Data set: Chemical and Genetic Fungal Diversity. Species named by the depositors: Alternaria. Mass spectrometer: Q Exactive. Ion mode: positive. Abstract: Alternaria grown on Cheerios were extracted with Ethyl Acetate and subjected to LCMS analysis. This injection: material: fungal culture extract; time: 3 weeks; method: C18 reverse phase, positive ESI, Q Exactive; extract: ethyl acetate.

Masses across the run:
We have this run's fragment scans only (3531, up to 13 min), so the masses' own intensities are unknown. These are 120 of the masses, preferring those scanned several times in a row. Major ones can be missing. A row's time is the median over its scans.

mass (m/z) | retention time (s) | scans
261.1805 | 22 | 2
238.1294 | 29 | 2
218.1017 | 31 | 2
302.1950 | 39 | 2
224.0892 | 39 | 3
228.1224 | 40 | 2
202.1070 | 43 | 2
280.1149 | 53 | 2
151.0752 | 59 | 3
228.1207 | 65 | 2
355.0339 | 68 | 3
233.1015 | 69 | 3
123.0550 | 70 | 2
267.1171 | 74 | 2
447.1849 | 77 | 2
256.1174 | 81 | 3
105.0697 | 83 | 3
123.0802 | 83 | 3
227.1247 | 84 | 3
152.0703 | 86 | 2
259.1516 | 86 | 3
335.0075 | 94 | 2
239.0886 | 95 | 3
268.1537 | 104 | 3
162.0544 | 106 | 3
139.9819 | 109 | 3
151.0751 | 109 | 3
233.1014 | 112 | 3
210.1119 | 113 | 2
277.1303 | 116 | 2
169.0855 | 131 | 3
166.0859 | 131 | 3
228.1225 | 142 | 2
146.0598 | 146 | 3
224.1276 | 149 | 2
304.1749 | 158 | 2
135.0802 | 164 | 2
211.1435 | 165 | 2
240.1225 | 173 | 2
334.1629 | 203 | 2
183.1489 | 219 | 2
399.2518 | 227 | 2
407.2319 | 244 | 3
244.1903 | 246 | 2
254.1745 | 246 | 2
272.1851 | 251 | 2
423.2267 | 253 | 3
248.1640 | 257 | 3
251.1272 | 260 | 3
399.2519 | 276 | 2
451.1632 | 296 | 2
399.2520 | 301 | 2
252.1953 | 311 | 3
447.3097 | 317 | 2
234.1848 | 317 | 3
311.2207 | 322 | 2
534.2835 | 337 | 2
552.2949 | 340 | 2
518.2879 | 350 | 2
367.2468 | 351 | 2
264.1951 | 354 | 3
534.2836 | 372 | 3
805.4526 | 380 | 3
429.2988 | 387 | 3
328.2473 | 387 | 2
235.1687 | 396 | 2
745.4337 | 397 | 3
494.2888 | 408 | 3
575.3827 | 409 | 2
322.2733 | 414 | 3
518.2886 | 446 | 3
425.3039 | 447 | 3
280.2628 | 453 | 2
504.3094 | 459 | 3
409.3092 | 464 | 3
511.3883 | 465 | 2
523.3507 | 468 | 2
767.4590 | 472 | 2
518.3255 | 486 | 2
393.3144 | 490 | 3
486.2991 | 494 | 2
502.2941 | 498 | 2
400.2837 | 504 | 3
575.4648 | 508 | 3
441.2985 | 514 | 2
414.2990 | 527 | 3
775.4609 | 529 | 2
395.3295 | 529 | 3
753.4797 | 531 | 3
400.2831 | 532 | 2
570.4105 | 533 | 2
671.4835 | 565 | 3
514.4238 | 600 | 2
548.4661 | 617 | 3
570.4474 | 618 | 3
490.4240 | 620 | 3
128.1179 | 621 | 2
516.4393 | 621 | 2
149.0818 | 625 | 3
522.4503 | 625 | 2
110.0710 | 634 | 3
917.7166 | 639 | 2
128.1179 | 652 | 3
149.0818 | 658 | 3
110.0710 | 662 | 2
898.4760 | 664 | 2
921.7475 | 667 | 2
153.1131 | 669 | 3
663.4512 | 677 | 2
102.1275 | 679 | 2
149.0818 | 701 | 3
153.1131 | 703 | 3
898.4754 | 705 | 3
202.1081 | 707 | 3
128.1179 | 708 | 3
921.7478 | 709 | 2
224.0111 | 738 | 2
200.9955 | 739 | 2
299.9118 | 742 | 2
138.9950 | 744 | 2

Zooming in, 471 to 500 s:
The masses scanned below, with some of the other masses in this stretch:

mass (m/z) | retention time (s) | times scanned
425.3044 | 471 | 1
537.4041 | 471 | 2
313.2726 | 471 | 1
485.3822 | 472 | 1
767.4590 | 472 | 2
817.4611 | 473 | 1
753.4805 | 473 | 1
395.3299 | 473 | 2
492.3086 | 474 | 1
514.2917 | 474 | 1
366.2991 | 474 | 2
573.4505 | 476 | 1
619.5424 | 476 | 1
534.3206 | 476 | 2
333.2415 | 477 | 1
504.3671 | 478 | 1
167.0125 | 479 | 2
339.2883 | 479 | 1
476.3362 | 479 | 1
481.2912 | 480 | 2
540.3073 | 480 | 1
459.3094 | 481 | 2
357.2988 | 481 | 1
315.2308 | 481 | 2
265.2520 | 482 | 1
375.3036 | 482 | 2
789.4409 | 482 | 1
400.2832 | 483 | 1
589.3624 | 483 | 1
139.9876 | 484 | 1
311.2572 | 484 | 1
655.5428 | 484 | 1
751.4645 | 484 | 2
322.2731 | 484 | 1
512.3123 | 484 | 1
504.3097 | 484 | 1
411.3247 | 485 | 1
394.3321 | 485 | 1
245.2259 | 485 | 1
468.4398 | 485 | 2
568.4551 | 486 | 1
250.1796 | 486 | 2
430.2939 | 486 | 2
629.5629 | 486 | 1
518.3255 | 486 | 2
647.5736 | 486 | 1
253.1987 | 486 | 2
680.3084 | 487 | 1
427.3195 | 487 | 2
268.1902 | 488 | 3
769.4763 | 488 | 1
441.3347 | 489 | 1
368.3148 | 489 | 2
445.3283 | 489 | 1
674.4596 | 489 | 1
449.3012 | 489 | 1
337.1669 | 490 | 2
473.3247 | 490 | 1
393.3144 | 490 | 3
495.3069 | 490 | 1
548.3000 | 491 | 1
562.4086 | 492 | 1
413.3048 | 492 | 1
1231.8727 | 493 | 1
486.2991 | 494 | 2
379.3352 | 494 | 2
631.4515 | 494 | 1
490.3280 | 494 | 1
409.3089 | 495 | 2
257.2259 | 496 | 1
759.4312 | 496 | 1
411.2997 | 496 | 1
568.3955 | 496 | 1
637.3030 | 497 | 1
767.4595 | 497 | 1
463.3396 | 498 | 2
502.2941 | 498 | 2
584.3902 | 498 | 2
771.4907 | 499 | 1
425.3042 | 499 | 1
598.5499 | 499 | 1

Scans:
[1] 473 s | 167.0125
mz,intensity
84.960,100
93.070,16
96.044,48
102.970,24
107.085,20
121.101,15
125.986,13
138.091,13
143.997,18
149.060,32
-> Ion formula probably C11H3O2+. Possibly formed in the source. Some main peaks are unassigned, so the spectrum may be mixed.

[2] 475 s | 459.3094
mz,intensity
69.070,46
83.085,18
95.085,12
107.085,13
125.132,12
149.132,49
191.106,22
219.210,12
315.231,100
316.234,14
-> The ion is C28H43O5+. Class: Prenol lipids.
Fragment ions: 315.231 C21H31O2+; 219.210 C16H27+; 191.106 C12H15O2+; 149.132 C11H17+; 125.132 C9H17+; 107.085 C8H11+; 95.085 C7H11+; 83.085 C6H11+; 69.070 C5H9+

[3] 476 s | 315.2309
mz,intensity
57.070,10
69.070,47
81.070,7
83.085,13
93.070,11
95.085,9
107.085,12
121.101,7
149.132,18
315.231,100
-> The ion is C21H31O2+.
Fragment ions: 315.231 C21H31O2+ (precursor); 149.132 C11H17+; 121.101 C9H13+; 107.085 C8H11+; 95.085 C7H11+; 93.070 C7H9+; 83.085 C6H11+; 81.070 C6H9+; 69.070 C5H9+; 57.070 C4H9+

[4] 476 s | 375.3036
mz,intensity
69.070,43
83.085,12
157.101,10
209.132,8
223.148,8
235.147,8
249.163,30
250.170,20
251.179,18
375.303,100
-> The ion is C28H39+.
Fragment ions: 375.303 C28H39+ (precursor); 251.179 C19H23+; 250.170 C19H22+•; 249.163 C19H21+; 235.147 C18H19+; 223.148 C17H19+; 209.132 C16H17+; 157.101 C12H13+; 83.085 C6H11+; 69.070 C5H9+

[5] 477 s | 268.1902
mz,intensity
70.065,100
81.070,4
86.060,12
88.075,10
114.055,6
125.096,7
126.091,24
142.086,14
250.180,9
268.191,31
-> The ion is C15H26NO3+.
Chance of each structure for C15H25NO3 [M+H]+: 8% 1-(2-hydroxypyrrolidin-1-yl)-2-methyldec-8-ene-1,3-dione, CC=CCCCCC(=O)C(C)C(=O)N1CCCC1O; 4% CC=CC(O)CCCC1OC2CCCN2C(=O)C1C; 88% not listed
Fragment ions: 268.191 C15H26NO3+ (precursor); 250.180 C15H24NO2+ loss of H2O; 142.086 C7H12NO2+; 126.091 C7H12NO+; 125.096 C8H13O+; 114.055 C5H8NO2+; 88.075 C4H10NO+; 86.060 C4H8NO+; 81.070 C6H9+; 70.065 C4H8N+

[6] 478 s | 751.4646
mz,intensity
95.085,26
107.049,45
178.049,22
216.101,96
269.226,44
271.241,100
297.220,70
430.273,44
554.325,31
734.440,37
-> Formula candidates: C47H63N2O6+ 0.28. Small ions: 107.049 C7H7O+, 95.085 C7H11+.

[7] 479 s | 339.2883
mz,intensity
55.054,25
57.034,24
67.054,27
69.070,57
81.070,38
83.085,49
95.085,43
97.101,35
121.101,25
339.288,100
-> The ion is C21H39O3+. Class: Glycerolipids. Possibly formed in the source.
Fragment ions: 339.288 C21H39O3+ (precursor); 121.101 C9H13+; 97.101 C7H13+; 95.085 C7H11+; 83.085 C6H11+; 81.070 C6H9+; 69.070 C5H9+; 67.054 C5H7+; 57.034 C3H5O+; 55.054 C4H7+

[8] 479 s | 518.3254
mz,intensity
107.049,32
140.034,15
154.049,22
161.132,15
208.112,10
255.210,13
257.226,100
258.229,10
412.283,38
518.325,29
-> Level 4: C33H44NO4+.
Fragment ions: 518.325 C33H44NO4+ (precursor); 412.283 C26H38NO3+; 257.226 C19H29+; 255.210 C19H27+; 208.112 C15H14N+; 161.132 C12H17+; 154.049 C7H8NO3+; 140.034 C6H6NO3+; 107.049 C7H7O+

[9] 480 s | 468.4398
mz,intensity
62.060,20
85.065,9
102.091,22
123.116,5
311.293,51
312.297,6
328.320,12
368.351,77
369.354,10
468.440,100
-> Likely CCCCCCCCCCCCCCCCCC(=O)OCCN1C(C)(C)CC(O)CC1(C)C or a close isomer (C29H57NO3, [M+H]+).
Fragment ions: 468.440 C29H58NO3+ (precursor); 368.351 C23H46NO2+; 328.320 C20H42NO2+; 311.293 C20H39O2+; 123.116 C9H15+; 102.091 C5H12NO+; 85.065 C5H9O+; 62.060 C2H8NO+

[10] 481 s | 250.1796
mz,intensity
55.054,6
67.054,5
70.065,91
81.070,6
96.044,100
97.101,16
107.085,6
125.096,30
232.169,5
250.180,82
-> Tentatively 1-(2,3-dihydro-1H-pyrrol-1-yl)-2-methyldec-8-ene-1,3-dione, CC=CCCCCC(=O)C(C)C(=O)N1C=CCC1 (C15H23NO2, [M+H]+). Class: Organooxygen compounds.
Chance of each structure for C15H23NO2 [M+H]+: 51% 1-(2,3-dihydro-1H-pyrrol-1-yl)-2-methyldec-8-ene-1,3-dione, CC=CCCCCC(=O)C(C)C(=O)N1C=CCC1; 49% not listed
Fragment ions: 250.180 C15H24NO2+ (precursor); 232.169 C15H22NO+ loss of H2O; 125.096 C8H13O+; 107.085 C8H11+; 97.101 C7H13+; 96.044 C5H6NO+; 81.070 C6H9+; 70.065 C4H8N+; 67.054 C5H7+; 55.054 C4H7+

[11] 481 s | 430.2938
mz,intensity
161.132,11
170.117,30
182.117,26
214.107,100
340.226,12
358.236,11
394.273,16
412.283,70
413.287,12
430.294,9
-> Level 2: C26H39NO4 | [M+H]+ | C12C=CC(C3(C)OC3C)C(C(=O)c3c(O)c(C(C)CC)n(C)c3O)C1C(C)CC(C)C2.
Fragment ions: 430.294 C26H40NO4+ (precursor); 412.283 C26H38NO3+ loss of H2O; 394.273 C26H36NO2+ loss of 2 H2O; 358.236 C22H32NO3+ (piece *C1C=CC2CC(C)CC(C)C2C1C(=O)c1c(O)c(C(C)CC)n(C)c1O); 340.226 C22H30NO2+ loss of C4H10O2; 214.107 C10H16NO4+; 182.117 C10H16NO2+; 170.117 C9H16NO2+ (piece *c1c(O)c(C(C)CC)n(C)c1O); 161.132 C12H17+

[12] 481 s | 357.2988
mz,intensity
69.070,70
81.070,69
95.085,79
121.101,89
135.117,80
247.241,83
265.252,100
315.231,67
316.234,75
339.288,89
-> Lipid MG 18:1 (C21H40O4, [M+H]+); chains and positions are not fixed.
Fragment ions: 339.288 C21H39O3+ loss of H2O; 265.252 C18H33O+ loss of C3H8O3; 247.241 C18H31+; 135.117 C10H15+; 121.101 C9H13+; 95.085 C7H11+; 81.070 C6H9+; 69.070 C5H9+

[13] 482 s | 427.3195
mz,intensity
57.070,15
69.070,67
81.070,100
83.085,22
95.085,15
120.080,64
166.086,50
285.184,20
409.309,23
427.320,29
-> Losses from the precursor: H2O to 409.309. Small ions: 120.080 C8H10N+, 95.085 C7H11+, 83.085 C6H11+, 81.070 C6H9+, 69.070 C5H9+, 57.070 C4H9+.

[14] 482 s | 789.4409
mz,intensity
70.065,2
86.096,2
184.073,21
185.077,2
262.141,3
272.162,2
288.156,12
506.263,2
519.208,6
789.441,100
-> Small ions: 86.096 C5H12N+, 70.065 C4H8N+.

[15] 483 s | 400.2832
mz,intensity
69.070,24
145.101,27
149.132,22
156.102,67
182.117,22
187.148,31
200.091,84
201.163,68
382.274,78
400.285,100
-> Ion C25H38NO3+, likely [M+H]+ of C25H37NO3; structure open.
Fragment ions: 400.285 C25H38NO3+ (precursor); 382.274 C25H36NO2+ loss of H2O; 201.163 C15H21+; 187.148 C14H19+; 182.117 C10H16NO2+; 156.102 C8H14NO2+; 149.132 C11H17+; 145.101 C11H13+; 69.070 C5H9+

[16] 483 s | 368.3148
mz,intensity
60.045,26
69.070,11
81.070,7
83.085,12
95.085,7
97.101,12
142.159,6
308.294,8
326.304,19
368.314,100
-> The ion is C22H42NO3+.
Fragment ions: 368.314 C22H42NO3+ (precursor); 326.304 C20H40NO2+ loss of C2H2O; 308.294 C20H38NO+ loss of C2H4O2; 142.159 C9H20N+; 97.101 C7H13+; 95.085 C7H11+; 83.085 C6H11+; 81.070 C6H9+; 69.070 C5H9+; 60.045 C2H6NO+

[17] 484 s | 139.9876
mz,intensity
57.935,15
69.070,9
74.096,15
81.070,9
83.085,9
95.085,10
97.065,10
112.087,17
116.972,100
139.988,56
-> Likely inorganic or metal-containing ion. This scan alone may not settle the call.

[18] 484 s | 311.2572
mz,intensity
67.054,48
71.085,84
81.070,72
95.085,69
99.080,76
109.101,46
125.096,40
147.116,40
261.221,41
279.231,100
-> A weak lead: FA 18:2;O methyl ester, C19H34O3, [M+H]+.
Fragment ions: 279.231 C18H31O2+ loss of CH4O; 261.221 C18H29O+; 147.116 C11H15+; 125.096 C8H13O+; 109.101 C8H13+; 99.080 C6H11O+; 95.085 C7H11+; 81.070 C6H9+; 71.085 C5H11+; 67.054 C5H7+

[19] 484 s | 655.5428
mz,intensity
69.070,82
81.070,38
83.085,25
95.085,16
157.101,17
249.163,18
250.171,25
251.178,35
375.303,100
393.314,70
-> Formula candidates: C46H71O2+ 0.79. If C46H71O2+: assigned ions: 393.314 C28H41O+, 375.303 C28H39+, 251.178 C19H23+, 249.163 C19H21+, 157.101 C12H13+, 95.085 C7H11+, 83.085 C6H11+, 81.070 C6H9+, 69.070 C5H9+.

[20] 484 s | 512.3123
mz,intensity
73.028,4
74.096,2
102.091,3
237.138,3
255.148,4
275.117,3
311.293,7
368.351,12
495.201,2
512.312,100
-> Small ions: 102.091 C5H12NO+, 74.096 C4H12N+, 73.028 C3H5O2+.

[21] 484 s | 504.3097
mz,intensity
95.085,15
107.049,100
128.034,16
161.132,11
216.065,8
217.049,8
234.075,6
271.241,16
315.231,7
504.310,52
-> The ion is C32H42NO4+.
Fragment ions: 504.310 C32H42NO4+ (precursor); 315.231 C21H31O2+; 271.241 C20H31+; 234.075 C12H12NO4+; 217.049 C12H9O4+; 216.065 C12H10NO3+; 161.132 C12H17+; 128.034 C5H6NO3+; 107.049 C7H7O+; 95.085 C7H11+

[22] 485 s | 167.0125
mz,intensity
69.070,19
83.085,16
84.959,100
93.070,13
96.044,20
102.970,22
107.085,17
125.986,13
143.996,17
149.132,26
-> Likely calcium adduct ion: CaC5H7N2O2+.

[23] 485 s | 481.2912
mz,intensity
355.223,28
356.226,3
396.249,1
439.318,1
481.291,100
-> Ion C28H42NaO5+, likely [M+Na]+ of C28H42O5; structure open. Class: Prenol lipids.
Fragment ions: 481.291 C28H42NaO5+ (precursor); 355.223 C21H32NaO3+

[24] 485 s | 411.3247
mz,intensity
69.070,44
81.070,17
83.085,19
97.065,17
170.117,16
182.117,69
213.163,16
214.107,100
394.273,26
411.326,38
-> The ion is C28H43O2+. This scan alone may not settle the call.

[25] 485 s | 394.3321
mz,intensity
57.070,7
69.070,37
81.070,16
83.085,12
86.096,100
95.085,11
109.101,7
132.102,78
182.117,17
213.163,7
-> Ion C24H44NO3+, likely [M+H]+ of C24H43NO3; structure open. Class: Carboxylic acids and derivatives.
Fragment ions: 213.163 C16H21+; 182.117 C10H16NO2+; 132.102 C6H14NO2+; 109.101 C8H13+; 95.085 C7H11+; 86.096 C5H12N+; 83.085 C6H11+; 81.070 C6H9+; 69.070 C5H9+; 57.070 C4H9+

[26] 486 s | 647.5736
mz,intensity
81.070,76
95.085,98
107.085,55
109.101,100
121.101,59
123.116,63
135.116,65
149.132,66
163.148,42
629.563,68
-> Ion formula probably C45H75O2+. Class: Steroids and steroid derivatives.
Fragment ions: 629.563 C45H73O+ loss of H2O; 163.148 C12H19+; 149.132 C11H17+; 135.116 C10H15+; 123.116 C9H15+; 121.101 C9H13+; 109.101 C8H13+; 107.085 C8H11+; 95.085 C7H11+; 81.070 C6H9+

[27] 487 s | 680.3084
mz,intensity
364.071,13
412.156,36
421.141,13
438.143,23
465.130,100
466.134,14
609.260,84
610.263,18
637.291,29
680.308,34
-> No annotation.

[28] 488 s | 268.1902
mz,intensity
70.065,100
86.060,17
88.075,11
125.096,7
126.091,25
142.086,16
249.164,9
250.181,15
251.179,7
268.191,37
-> The ion is C15H26NO3+.
Chance of each structure for C15H25NO3 [M+H]+: 8% 1-(2-hydroxypyrrolidin-1-yl)-2-methyldec-8-ene-1,3-dione, CC=CCCCCC(=O)C(C)C(=O)N1CCCC1O; 4% CC=CC(O)CCCC1OC2CCCN2C(=O)C1C; 88% not listed
Fragment ions: 268.191 C15H26NO3+ (precursor); 142.086 C7H12NO2+; 126.091 C7H12NO+; 125.096 C8H13O+; 88.075 C4H10NO+; 86.060 C4H8NO+; 70.065 C4H8N+

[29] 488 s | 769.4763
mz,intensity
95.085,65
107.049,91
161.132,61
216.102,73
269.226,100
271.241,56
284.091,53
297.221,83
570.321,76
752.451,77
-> The ion is C43H71NaO8P+. Another ion of the same compound would help confirm this.
Fragment ions: 297.221 C21H29O+; 271.241 C20H31+; 269.226 C20H29+; 161.132 C12H17+; 107.049 C7H7O+; 95.085 C7H11+

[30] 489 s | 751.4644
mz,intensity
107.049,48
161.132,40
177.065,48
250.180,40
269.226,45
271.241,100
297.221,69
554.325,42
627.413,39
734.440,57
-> Formula candidates: C47H63N2O6+ 0.24. Small ions: 161.132 C12H17+, 107.049 C7H7O+.

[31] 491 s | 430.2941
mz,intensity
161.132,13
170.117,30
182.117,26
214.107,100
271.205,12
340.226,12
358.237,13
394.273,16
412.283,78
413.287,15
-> [M+H]+ of C26H39NO4; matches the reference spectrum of CCC(C)c1c(O)c(C(=O)C2C3C(C)CC(C)CC3C=CC2C2(C)OC2C)c(O)n1C.
Fragment ions: 412.283 C26H38NO3+ loss of H2O; 394.273 C26H36NO2+ loss of 2 H2O; 358.237 C22H32NO3+ (piece *C1C=CC2CC(C)CC(C)C2C1C(=O)c1c(O)c(C(C)CC)n(C)c1O); 340.226 C22H30NO2+ loss of C4H10O2; 214.107 C10H16NO4+; 182.117 C10H16NO2+; 170.117 C9H16NO2+ (piece *c1c(O)c(C(C)CC)n(C)c1O); 161.132 C12H17+

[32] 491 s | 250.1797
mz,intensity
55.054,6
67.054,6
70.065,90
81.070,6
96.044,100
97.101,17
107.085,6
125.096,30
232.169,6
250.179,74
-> The ion is C15H24NO2+. Class: Organooxygen compounds.
Fragment ions: 250.179 C15H24NO2+ (precursor); 232.169 C15H22NO+ loss of H2O; 125.096 C8H13O+; 107.085 C8H11+; 97.101 C7H13+; 96.044 C5H6NO+; 81.070 C6H9+; 70.065 C4H8N+; 67.054 C5H7+; 55.054 C4H7+

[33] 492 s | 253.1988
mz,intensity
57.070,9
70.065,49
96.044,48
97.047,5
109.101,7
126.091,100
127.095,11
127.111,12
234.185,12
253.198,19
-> The ion is C15H26NO2+. What was isolated is the M+1 isotope of that ion.

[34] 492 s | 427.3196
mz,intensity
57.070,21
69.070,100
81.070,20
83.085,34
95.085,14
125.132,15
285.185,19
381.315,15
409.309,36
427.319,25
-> Ion C28H43O3+, likely [M+H]+ of C28H42O3; structure open. Class: Steroids and steroid derivatives.
Chance of each structure for C28H42O3 [M+H]+: 7% 5,8-Epidioxyergosta-6,9(11),22-trien-3-ol, CC(C)C(C)C=CC(C)C1CCC2C34C=CC5(CC(O)CCC5(C)C3=CCC12C)OO4; 6% CC(C)C(C)C=CC(C)C1CCC2C3C(=O)C4OC45CC(O)CCC5(C)C3=CCC12C; 87% not listed
Fragment ions: 427.319 C28H43O3+ (precursor); 409.309 C28H41O2+ loss of H2O; 381.315 C27H41O+ loss of CH2O2; 285.185 C19H25O2+; 125.132 C9H17+; 95.085 C7H11+; 83.085 C6H11+; 81.070 C6H9+; 69.070 C5H9+; 57.070 C4H9+

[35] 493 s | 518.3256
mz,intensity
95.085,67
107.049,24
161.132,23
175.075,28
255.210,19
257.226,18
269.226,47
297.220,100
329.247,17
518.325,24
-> Formula candidates: C33H44NO4+ 0.89. If C33H44NO4+: fragment formulas: 329.247 C22H33O2+, 297.220 C21H29O+, 269.226 C20H29+, 257.226 C19H29+, 255.210 C19H27+, 175.075 C11H11O2+, 161.132 C12H17+, 107.049 C7H7O+, 95.085 C7H11+.

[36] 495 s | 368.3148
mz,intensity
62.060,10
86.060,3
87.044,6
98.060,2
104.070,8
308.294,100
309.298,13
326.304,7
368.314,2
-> Tentatively 2-[[(Z)-octadec-9-enoyl]amino]ethyl acetate, CCCCCCCCC=CCCCCCCCC(=O)NCCOC(C)=O or a related isomer (C22H41NO3, [M+H]+). Class: Fatty Acyls.
Fragment ions: 368.314 C22H42NO3+ (precursor); 326.304 C20H40NO2+ loss of C2H2O; 308.294 C20H38NO+ loss of C2H4O2; 104.070 C4H10NO2+; 87.044 C4H7O2+; 62.060 C2H8NO+

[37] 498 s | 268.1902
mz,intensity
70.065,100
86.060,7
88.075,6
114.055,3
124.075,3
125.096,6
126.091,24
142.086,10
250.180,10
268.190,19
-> The ion is C15H26NO3+.
Chance of each structure for C15H25NO3 [M+H]+: 8% 1-(2-hydroxypyrrolidin-1-yl)-2-methyldec-8-ene-1,3-dione, CC=CCCCCC(=O)C(C)C(=O)N1CCCC1O; 4% CC=CC(O)CCCC1OC2CCCN2C(=O)C1C; 88% not listed
Fragment ions: 268.190 C15H26NO3+ (precursor); 250.180 C15H24NO2+ loss of H2O; 142.086 C7H12NO2+; 126.091 C7H12NO+; 125.096 C8H13O+; 88.075 C4H10NO+; 86.060 C4H8NO+; 70.065 C4H8N+

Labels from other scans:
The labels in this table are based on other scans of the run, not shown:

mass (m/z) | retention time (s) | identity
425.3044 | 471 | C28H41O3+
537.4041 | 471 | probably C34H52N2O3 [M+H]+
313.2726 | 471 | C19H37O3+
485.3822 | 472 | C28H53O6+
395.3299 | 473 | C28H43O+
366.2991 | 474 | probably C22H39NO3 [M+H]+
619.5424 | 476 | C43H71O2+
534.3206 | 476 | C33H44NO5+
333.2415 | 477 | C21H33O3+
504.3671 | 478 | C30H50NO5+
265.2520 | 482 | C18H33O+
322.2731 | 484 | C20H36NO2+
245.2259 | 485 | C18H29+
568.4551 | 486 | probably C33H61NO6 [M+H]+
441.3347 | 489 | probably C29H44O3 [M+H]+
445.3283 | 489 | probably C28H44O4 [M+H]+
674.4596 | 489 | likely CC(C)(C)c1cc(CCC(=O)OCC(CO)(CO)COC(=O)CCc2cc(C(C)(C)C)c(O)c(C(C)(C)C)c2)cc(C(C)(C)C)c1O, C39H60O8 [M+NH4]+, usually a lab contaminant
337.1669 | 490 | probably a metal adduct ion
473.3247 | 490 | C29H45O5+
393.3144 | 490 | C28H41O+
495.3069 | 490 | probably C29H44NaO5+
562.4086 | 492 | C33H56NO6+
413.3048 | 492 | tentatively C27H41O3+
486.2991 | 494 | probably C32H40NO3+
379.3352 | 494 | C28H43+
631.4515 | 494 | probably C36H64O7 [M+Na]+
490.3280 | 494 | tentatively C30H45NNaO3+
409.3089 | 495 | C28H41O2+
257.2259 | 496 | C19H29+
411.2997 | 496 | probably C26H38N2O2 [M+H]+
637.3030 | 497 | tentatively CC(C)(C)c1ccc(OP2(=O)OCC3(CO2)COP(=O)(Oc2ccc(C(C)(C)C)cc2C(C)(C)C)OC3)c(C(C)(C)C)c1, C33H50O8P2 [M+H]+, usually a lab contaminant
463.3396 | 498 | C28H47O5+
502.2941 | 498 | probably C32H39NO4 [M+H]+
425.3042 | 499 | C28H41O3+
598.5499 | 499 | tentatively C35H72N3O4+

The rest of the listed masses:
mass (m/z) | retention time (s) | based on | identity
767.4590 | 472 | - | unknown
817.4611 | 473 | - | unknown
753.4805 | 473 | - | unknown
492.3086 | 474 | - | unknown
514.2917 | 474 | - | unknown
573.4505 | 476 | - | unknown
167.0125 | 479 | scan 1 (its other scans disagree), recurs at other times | tentatively C11H3O2+ (the spectrum may be mixed) (perhaps background, or a peak's tail)
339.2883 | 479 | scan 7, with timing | probably [M+H-H2O]+ of the molecule that gives 357.2988 (MG 18:1)
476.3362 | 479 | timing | probably [M+NH4]+ of the molecule that gives 481.2912 (C28H42O5)
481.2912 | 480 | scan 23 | probably C28H42O5 [M+Na]+
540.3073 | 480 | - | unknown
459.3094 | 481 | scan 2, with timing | probably [M+H]+ of the molecule that gives 481.2912 (C28H42O5)
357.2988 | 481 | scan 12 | MG 18:1, C21H40O4 [M+H]+
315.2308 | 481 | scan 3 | C21H31O2+
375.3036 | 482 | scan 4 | C28H39+
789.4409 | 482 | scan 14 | unknown
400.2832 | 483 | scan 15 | probably C25H37NO3 [M+H]+
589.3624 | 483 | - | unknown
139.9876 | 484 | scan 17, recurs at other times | probably an inorganic or metal-containing ion (perhaps background, or a peak's tail)
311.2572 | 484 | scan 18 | tentatively FA 18:2;O methyl ester, C19H34O3 [M+H]+
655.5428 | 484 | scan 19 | unknown
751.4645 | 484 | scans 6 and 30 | unknown
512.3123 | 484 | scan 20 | unknown
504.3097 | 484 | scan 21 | C32H42NO4+
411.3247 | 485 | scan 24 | probably C28H43O2+
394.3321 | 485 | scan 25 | probably C24H43NO3 [M+H]+
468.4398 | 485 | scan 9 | likely CCCCCCCCCCCCCCCCCC(=O)OCCN1C(C)(C)CC(O)CC1(C)C or an isomer, C29H57NO3 [M+H]+, usually a lab contaminant
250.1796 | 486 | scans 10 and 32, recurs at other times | tentatively 1-(2,3-dihydro-1H-pyrrol-1-yl)-2-methyldec-8-ene-1,3-dione, C15H23NO2 [M+H]+ (perhaps background, or a peak's tail)
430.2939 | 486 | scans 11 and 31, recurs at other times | putatively CCC(C)c1c(O)c(C(=O)C2C3C(C)CC(C)CC3C=CC2C2(C)OC2C)c(O)n1C, C26H39NO4 [M+H]+ (perhaps background, or a peak's tail)
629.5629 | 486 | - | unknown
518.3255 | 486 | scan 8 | C33H44NO4+
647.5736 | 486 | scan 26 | tentatively C45H75O2+
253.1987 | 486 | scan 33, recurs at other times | perhaps an isotope peak of C15H26NO2+ (perhaps background, or a peak's tail)
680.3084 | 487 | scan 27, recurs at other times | unknown (perhaps background, or a peak's tail)
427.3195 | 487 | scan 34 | probably C28H42O3 [M+H]+
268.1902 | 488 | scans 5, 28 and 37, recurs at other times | C15H26NO3+ (perhaps background, or a peak's tail)
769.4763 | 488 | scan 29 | probably C43H71NaO8P+
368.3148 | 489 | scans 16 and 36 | tentatively 2-[[(Z)-octadec-9-enoyl]amino]ethyl acetate or an isomer, C22H41NO3 [M+H]+, usually a lab contaminant
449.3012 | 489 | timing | probably [M+Na]+ of the molecule that gives 427.3195 (C28H42O3)
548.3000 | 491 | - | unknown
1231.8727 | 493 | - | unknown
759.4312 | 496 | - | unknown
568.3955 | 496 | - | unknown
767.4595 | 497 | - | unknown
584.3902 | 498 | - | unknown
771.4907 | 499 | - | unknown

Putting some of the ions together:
- At 480 s, 3 masses probably come from one molecule, C28H42O5: 481.2912 [M+Na]+, 459.3094 [M+H]+ and 476.3362 [M+NH4]+.
- At 481 s, 2 masses probably come from one molecule, MG 18:1 (C21H40O4): 357.2988 [M+H]+ and 339.2883 [M+H-H2O]+.
- At 487 s, 2 masses probably come from one molecule, C28H42O3: 427.3195 [M+H]+ and 449.3012 [M+Na]+.